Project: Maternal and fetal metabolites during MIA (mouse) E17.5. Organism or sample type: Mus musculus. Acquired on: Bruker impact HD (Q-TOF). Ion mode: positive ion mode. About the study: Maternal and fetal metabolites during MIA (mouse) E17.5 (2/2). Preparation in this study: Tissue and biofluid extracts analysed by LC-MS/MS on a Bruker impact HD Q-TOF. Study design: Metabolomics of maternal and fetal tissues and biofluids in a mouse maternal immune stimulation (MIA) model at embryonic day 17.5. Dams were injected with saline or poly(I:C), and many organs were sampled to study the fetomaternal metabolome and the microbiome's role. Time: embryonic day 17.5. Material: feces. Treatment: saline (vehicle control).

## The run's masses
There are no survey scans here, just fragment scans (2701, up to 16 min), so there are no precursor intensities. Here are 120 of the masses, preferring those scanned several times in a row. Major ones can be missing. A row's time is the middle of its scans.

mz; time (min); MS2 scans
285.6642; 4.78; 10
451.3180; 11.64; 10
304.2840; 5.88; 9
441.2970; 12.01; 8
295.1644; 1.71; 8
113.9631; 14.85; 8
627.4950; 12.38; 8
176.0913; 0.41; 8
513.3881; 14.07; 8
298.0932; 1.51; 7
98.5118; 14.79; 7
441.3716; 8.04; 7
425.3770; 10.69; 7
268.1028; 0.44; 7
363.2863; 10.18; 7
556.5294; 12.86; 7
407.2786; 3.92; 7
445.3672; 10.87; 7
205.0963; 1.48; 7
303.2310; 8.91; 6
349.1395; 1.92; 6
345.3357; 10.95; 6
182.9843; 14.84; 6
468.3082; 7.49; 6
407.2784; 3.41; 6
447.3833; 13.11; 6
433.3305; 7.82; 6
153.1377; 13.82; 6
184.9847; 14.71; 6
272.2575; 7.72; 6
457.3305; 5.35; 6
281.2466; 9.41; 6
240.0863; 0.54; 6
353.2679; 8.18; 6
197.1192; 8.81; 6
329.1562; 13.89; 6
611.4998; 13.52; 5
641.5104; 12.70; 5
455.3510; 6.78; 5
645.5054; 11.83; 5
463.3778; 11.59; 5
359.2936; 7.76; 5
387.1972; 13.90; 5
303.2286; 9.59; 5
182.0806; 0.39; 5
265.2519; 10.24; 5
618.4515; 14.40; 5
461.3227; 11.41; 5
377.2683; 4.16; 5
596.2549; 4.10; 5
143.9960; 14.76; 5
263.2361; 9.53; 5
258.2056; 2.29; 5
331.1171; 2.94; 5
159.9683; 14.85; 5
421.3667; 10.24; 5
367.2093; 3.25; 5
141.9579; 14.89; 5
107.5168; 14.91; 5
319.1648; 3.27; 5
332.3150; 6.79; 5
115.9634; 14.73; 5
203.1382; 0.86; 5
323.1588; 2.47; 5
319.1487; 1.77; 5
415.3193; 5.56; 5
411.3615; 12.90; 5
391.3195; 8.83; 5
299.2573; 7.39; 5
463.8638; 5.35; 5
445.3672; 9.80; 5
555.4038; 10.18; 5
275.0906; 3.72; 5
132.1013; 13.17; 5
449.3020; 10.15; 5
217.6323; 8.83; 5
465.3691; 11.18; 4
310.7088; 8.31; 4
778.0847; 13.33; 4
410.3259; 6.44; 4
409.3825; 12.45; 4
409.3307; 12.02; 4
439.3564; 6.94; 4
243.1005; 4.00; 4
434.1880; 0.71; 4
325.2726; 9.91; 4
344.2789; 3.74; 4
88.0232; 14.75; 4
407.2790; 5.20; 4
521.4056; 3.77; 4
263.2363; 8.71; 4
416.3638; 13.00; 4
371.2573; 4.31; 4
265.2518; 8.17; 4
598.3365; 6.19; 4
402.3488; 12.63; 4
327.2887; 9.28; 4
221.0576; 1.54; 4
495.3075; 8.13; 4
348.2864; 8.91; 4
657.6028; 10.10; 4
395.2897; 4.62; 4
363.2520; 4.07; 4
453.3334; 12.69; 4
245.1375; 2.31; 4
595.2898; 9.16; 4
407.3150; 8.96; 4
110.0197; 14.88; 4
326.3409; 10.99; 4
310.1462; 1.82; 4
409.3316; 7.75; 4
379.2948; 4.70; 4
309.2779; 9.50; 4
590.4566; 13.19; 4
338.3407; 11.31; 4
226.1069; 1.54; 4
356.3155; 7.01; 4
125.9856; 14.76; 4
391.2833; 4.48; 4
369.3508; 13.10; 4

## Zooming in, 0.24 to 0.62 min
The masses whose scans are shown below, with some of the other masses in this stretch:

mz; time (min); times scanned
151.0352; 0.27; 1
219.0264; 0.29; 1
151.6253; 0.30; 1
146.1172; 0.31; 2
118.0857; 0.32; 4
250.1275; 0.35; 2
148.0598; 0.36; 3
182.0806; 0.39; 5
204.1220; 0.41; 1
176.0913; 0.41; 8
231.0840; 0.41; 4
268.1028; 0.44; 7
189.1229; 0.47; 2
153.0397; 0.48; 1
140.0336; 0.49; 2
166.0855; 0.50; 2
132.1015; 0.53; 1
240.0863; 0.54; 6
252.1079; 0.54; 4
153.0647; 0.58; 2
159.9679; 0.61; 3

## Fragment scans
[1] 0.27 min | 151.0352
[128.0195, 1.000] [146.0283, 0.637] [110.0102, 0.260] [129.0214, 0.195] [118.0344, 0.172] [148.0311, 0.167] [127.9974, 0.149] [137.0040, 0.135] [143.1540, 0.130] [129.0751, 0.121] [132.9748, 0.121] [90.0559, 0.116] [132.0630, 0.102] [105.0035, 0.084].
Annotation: Likely magnesium adduct ion: MgC5H7N2O2+. (p = 0.56)

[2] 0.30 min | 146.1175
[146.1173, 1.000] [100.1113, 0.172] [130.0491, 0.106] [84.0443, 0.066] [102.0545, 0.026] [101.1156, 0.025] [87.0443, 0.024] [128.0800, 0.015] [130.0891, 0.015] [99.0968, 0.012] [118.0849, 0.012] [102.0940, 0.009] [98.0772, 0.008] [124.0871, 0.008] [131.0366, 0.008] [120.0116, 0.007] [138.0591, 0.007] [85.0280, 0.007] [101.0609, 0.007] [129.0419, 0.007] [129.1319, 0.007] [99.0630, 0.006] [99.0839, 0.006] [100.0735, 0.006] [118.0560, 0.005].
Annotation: Ion formula C7H16NO2+; adduct and structure open. This scan alone may not settle the call. (p = 0.98).
Fragment ions: m/z 84.0443 C4H6NO+; m/z 87.0443 C4H7O2+; m/z 100.1113 C6H14N+; m/z 102.0545 C4H8NO2+; m/z 118.0849 C5H12NO2+; m/z 146.1173 precursor

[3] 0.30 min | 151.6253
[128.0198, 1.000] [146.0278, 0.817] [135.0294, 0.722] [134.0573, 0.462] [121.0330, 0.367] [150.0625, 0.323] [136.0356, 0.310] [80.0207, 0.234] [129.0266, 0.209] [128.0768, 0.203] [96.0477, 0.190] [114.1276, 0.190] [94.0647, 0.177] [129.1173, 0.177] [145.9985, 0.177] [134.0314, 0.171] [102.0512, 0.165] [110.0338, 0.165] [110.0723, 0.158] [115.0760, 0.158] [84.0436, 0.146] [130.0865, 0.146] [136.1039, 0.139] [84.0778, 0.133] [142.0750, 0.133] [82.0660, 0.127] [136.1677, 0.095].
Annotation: No confident match or formula.

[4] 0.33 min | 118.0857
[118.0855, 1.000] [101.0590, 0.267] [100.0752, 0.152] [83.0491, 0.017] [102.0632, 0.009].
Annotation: Ion formula C5H12NO2+; adduct and structure open. (p = 1.00).
Fragment ions: m/z 83.0491 C5H7O+; m/z 100.0752 C5H10NO+; m/z 101.0590 C5H9O2+; m/z 118.0855 precursor

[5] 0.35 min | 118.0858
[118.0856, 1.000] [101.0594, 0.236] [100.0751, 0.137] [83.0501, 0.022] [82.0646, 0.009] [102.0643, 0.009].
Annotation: Ion formula C5H12NO2+; adduct and structure open. (p = 1.00).
Fragment ions: m/z 100.0751 C5H10NO+; m/z 101.0594 C5H9O2+; m/z 118.0856 precursor

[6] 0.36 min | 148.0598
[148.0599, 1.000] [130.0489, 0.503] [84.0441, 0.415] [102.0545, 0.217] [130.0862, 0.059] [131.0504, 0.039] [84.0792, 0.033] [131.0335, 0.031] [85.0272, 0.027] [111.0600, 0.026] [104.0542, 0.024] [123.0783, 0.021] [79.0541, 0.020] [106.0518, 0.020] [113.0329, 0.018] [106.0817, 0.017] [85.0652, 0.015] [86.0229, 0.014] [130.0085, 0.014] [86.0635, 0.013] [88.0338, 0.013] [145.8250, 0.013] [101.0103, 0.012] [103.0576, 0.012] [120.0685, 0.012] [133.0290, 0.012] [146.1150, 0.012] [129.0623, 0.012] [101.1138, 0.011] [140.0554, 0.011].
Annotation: [M+H]+ of C5H9NO4: glutamic acid, NC(CCC(=O)O)C(=O)O. (p = 0.91). Class: Carboxylic acids and derivatives.
Fragment ions: m/z 84.0441 C4H6NO+; m/z 85.0272 C4H5O2+; m/z 102.0545 C4H8NO2+; m/z 130.0489 C5H8NO3+; m/z 131.0335 C5H7O4+; m/z 148.0599 precursor
Ranked candidates for C5H9NO4 [M+H]+: glutamic acid, NC(CCC(=O)O)C(=O)O, p=0.91; other, p=0.09

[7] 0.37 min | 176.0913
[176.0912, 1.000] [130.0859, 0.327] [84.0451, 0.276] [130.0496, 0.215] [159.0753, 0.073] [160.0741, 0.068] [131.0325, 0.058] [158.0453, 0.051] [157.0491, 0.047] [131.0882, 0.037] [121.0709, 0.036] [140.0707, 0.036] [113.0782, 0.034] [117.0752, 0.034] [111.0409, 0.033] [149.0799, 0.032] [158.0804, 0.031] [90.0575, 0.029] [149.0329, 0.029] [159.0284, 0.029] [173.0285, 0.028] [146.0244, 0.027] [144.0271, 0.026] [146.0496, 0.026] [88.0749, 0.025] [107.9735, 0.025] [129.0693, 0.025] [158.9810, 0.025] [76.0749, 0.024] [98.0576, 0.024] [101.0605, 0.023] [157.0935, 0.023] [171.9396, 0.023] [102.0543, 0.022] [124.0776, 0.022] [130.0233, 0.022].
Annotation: Ion C7H14NO4+, likely [M+H]+ of C7H13NO4; structure open. (p = 0.97). Class: Carboxylic acids and derivatives.
Fragment ions: m/z 76.0749 C3H10NO+; m/z 84.0451 C4H6NO+; m/z 88.0749 C4H10NO+; m/z 102.0543 C4H8NO2+; m/z 130.0496 C5H8NO3+; m/z 130.0859 C6H12NO2+; m/z 131.0325 C5H7O4+; m/z 140.0707 C7H10NO2+; m/z 149.0799 C6H13O4+; m/z 158.0804 C7H12NO3+; m/z 176.0912 precursor
Ranked candidates for C7H13NO4 [M+H]+: Poly(gamma-ethyl L-glutamate), CCOC(=O)CCC(N)C(=O)O, p=0.44; dimethyl 2-aminopentanedioate, COC(=O)CCC(N)C(=O)OC, p=0.03; other, p=0.53

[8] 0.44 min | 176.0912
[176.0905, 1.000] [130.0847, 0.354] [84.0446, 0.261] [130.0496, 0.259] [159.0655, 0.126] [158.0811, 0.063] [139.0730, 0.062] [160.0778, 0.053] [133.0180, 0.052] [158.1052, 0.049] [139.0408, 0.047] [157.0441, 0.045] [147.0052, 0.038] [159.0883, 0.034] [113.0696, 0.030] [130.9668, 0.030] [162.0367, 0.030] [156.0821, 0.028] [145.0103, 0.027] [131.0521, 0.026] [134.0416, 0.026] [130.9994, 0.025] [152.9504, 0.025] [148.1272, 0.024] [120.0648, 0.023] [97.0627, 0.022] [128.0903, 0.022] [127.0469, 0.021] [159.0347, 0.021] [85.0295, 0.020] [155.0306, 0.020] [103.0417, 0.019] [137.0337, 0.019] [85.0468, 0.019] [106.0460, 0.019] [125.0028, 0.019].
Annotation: Ion C7H14NO4+, likely [M+H]+ of C7H13NO4; structure open. (p = 0.99). Class: Carboxylic acids and derivatives.
Fragment ions: m/z 84.0446 C4H6NO+; m/z 120.0648 C4H10NO3+; m/z 130.0496 C5H8NO3+; m/z 130.0847 C6H12NO2+; m/z 158.0811 C7H12NO3+; m/z 159.0655 C7H11O4+; m/z 176.0905 precursor
Ranked candidates for C7H13NO4 [M+H]+: Poly(gamma-ethyl L-glutamate), CCOC(=O)CCC(N)C(=O)O, p=0.44; dimethyl 2-aminopentanedioate, COC(=O)CCC(N)C(=O)OC, p=0.07; other, p=0.49

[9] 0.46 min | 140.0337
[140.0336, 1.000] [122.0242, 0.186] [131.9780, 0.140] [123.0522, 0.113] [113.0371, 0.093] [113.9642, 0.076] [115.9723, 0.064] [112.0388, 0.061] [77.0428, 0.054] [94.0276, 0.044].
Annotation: Ion C6H6NO3+, likely [M+H]+ of C6H5NO3; structure open.

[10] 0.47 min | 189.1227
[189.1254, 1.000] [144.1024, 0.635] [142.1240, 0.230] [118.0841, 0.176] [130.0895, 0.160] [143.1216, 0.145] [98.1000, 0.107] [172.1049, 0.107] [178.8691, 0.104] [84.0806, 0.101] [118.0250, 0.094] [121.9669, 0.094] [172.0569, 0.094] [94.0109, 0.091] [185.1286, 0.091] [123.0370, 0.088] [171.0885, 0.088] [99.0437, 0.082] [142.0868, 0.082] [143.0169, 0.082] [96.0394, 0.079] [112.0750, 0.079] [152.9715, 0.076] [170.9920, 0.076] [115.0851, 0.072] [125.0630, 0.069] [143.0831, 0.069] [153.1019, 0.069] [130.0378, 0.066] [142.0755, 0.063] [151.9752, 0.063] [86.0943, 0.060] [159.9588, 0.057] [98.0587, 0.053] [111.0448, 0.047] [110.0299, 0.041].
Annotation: Precursor loses 2 H2O to 153.1019. Fragments with one fitting formula: 115.0851 C5H11N2O+, 84.0806 C5H10N+. Possible markers: 84.0806 (lysine or pipecolate immonium).

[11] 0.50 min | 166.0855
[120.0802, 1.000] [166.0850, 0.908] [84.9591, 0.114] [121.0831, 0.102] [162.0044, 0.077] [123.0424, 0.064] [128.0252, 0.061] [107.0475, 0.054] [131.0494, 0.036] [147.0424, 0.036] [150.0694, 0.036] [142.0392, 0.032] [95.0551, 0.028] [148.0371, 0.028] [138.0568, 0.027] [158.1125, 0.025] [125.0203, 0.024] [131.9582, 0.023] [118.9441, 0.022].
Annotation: Ion C9H12NO2+, likely [M+H]+ of C9H11NO2; structure open. (p = 0.95).
Fragment ions: m/z 107.0475 C7H7O+; m/z 120.0802 C8H10N+; m/z 123.0424 C7H7O2+; m/z 166.0850 precursor
Ranked candidates: Cinnamic acid, O=C(O)C=Cc1ccccc1 as [M+NH4]+, p=0.18; Phenylalanine, NC(Cc1ccccc1)C(=O)O as [M+H]+, p=0.04; other, p=0.78

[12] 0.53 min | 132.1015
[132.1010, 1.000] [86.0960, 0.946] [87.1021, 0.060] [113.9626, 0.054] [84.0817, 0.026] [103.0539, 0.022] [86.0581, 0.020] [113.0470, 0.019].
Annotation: Ion C6H14NO2+, likely [M+H]+ of C6H13NO2; structure open. (p = 0.91). Class: Carboxylic acids and derivatives. This scan alone may not settle the call.
Fragment ions: m/z 86.0960 C5H12N+; m/z 132.1010 precursor
Ranked candidates for C6H13NO2 [M+H]+: 2-(propylamino)propanoic acid, CCCNC(C)C(=O)O, p=0.09; Leucine, CC(C)CC(N)C(=O)O, p=0.08; other, p=0.83

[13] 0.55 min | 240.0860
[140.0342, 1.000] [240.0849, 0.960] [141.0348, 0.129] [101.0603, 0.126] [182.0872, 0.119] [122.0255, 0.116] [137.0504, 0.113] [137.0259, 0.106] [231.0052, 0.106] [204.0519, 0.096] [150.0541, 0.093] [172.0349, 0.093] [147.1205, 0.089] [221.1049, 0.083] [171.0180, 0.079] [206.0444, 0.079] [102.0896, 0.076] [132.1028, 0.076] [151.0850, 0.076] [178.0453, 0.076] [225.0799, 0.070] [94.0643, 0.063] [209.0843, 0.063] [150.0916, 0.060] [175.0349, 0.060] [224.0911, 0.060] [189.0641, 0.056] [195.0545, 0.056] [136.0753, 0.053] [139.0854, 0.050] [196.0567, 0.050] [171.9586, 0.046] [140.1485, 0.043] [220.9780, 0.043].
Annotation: Ion C11H14NO5+, likely [M+H]+ of C11H13NO5; structure open. (p = 0.74).
Fragment ions: m/z 94.0643 C6H8N+; m/z 101.0603 C5H9O2+; m/z 136.0753 C8H10NO+; m/z 140.0342 C6H6NO3+; m/z 150.0541 C8H8NO2+; m/z 150.0916 C9H12NO+; m/z 206.0444 C10H8NO4+; m/z 240.0849 precursor

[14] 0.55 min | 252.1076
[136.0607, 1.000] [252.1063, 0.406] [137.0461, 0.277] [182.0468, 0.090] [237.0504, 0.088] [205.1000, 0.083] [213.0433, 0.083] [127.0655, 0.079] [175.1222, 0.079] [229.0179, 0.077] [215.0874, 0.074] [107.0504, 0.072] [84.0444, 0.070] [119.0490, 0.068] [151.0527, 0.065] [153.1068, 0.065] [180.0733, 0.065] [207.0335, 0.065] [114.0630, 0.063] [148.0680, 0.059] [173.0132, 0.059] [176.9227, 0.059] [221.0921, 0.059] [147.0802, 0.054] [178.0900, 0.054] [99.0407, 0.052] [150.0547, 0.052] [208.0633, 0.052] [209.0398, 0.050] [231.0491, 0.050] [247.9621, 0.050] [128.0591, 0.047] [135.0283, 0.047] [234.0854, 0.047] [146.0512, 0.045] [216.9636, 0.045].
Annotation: Ion C10H14N5O3+, likely [M+H]+ of C10H13N5O3; structure open. This scan alone may not settle the call. (p = 0.77).
Fragment ions: m/z 84.0444 C4H6NO+; m/z 136.0607 C5H6N5+; m/z 150.0547 C8H8NO2+; m/z 252.1063 precursor

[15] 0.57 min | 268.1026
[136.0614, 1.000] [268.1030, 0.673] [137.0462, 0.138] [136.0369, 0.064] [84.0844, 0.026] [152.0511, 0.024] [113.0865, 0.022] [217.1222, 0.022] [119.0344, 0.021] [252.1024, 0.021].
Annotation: Ion C10H14N5O4+, likely [M+H]+ of C10H13N5O4; structure open. (p = 0.89). Class: Purine nucleosides.
Fragment ions: m/z 136.0614 C5H6N5+; m/z 268.1030 precursor
Ranked candidates for C10H13N5O4 [M+H]+: Adenosine, Nc1ncnc2c1ncn2C1OC(CO)C(O)C1O, p=0.25; 2-(6-aminopurin-9-yl)-5-methoxyoxolane-3,4-diol, COC1OC(n2cnc3c(N)ncnc32)C(O)C1O, p=0.09; 2-(hydroxymethyl)-5-(2-imino-1H-purin-9-yl)oxolane-3,4-diol, N=c1nc2c(c[nH]1)ncn2C1OC(CO)C(O)C1O, p=0.04; other, p=0.62

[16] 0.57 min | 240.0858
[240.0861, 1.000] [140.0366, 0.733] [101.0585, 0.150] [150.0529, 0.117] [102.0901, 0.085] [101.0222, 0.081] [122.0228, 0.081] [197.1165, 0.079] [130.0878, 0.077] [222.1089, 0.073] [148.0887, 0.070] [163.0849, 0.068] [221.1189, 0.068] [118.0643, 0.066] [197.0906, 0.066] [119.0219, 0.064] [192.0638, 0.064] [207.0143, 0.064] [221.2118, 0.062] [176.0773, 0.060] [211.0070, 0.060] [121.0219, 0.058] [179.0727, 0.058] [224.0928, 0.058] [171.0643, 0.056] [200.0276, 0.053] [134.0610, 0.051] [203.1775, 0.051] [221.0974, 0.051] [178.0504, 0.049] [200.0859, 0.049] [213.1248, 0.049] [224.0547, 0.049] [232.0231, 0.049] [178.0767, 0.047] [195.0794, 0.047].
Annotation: Best ion formula, uncertain: C11H14NO5+. This scan alone may not settle the call.

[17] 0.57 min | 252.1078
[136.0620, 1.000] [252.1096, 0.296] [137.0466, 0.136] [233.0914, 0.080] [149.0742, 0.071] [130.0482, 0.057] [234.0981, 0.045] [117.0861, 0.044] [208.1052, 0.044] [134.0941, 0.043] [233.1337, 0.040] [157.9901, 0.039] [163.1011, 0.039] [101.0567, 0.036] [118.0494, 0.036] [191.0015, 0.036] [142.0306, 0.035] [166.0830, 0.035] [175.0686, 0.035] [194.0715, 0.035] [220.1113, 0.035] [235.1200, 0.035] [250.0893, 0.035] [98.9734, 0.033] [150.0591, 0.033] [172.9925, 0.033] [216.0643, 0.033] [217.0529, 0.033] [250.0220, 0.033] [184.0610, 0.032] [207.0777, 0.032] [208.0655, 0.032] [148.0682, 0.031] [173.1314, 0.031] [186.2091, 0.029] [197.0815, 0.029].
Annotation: Ion C10H14N5O3+, likely [M+H]+ of C10H13N5O3; structure open. This scan alone may not settle the call. (p = 0.71).
Fragment ions: m/z 136.0620 C5H6N5+; m/z 137.0466 C7H7NO2+•; m/z 234.0981 C10H12N5O2+; m/z 252.1096 precursor
Ranked candidates for C10H13N5O3 [M+H]+: cordycepin, Nc1ncnc2c1ncn2C1OC(CO)CC1O, p=0.19; 5'-deoxyadenosine, CC1OC(n2cnc3c(N)ncnc32)C(O)C1O, p=0.06; Oxetanocin A, Nc1ncnc2c1ncn2C1OC(CO)C1CO, p=0.04; other, p=0.71

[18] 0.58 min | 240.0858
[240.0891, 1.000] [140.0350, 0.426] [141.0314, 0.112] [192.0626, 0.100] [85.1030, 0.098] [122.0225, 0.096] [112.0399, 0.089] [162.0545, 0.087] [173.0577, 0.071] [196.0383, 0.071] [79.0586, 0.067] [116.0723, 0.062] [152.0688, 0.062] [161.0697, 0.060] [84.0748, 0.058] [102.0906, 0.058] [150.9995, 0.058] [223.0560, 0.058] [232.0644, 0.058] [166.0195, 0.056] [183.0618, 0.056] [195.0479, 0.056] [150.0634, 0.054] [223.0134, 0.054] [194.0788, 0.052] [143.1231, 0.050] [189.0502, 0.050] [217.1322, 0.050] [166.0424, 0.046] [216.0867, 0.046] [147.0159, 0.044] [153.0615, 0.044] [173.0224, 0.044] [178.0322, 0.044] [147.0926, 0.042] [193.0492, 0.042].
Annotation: Precursor loses CH2O2 to 194.0788. Fragments with one fitting formula: 112.0399 C5H6NO2+.

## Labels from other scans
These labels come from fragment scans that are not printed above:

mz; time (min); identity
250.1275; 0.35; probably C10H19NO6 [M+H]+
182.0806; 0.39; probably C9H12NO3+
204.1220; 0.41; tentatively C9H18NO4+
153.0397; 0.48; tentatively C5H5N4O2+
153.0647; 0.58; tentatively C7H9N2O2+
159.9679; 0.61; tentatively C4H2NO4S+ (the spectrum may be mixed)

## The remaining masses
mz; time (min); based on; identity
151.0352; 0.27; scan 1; probably a magnesium adduct ion
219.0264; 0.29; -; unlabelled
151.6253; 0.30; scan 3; unlabelled
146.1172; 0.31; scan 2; probably C7H16NO2+
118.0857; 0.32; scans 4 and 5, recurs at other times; C5H12NO2+ (perhaps background, or a peak's tail)
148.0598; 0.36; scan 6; glutamic acid, C5H9NO4 [M+H]+
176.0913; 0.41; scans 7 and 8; probably C7H13NO4 [M+H]+
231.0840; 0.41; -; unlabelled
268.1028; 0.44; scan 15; probably C10H13N5O4 [M+H]+
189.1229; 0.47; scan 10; unlabelled
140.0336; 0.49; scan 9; probably C6H5NO3 [M+H]+
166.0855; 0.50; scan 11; probably C9H11NO2 [M+H]+
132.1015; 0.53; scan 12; probably C6H13NO2 [M+H]+
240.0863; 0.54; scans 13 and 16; probably C11H13NO5 [M+H]+
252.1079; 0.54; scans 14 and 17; probably C10H13N5O3 [M+H]+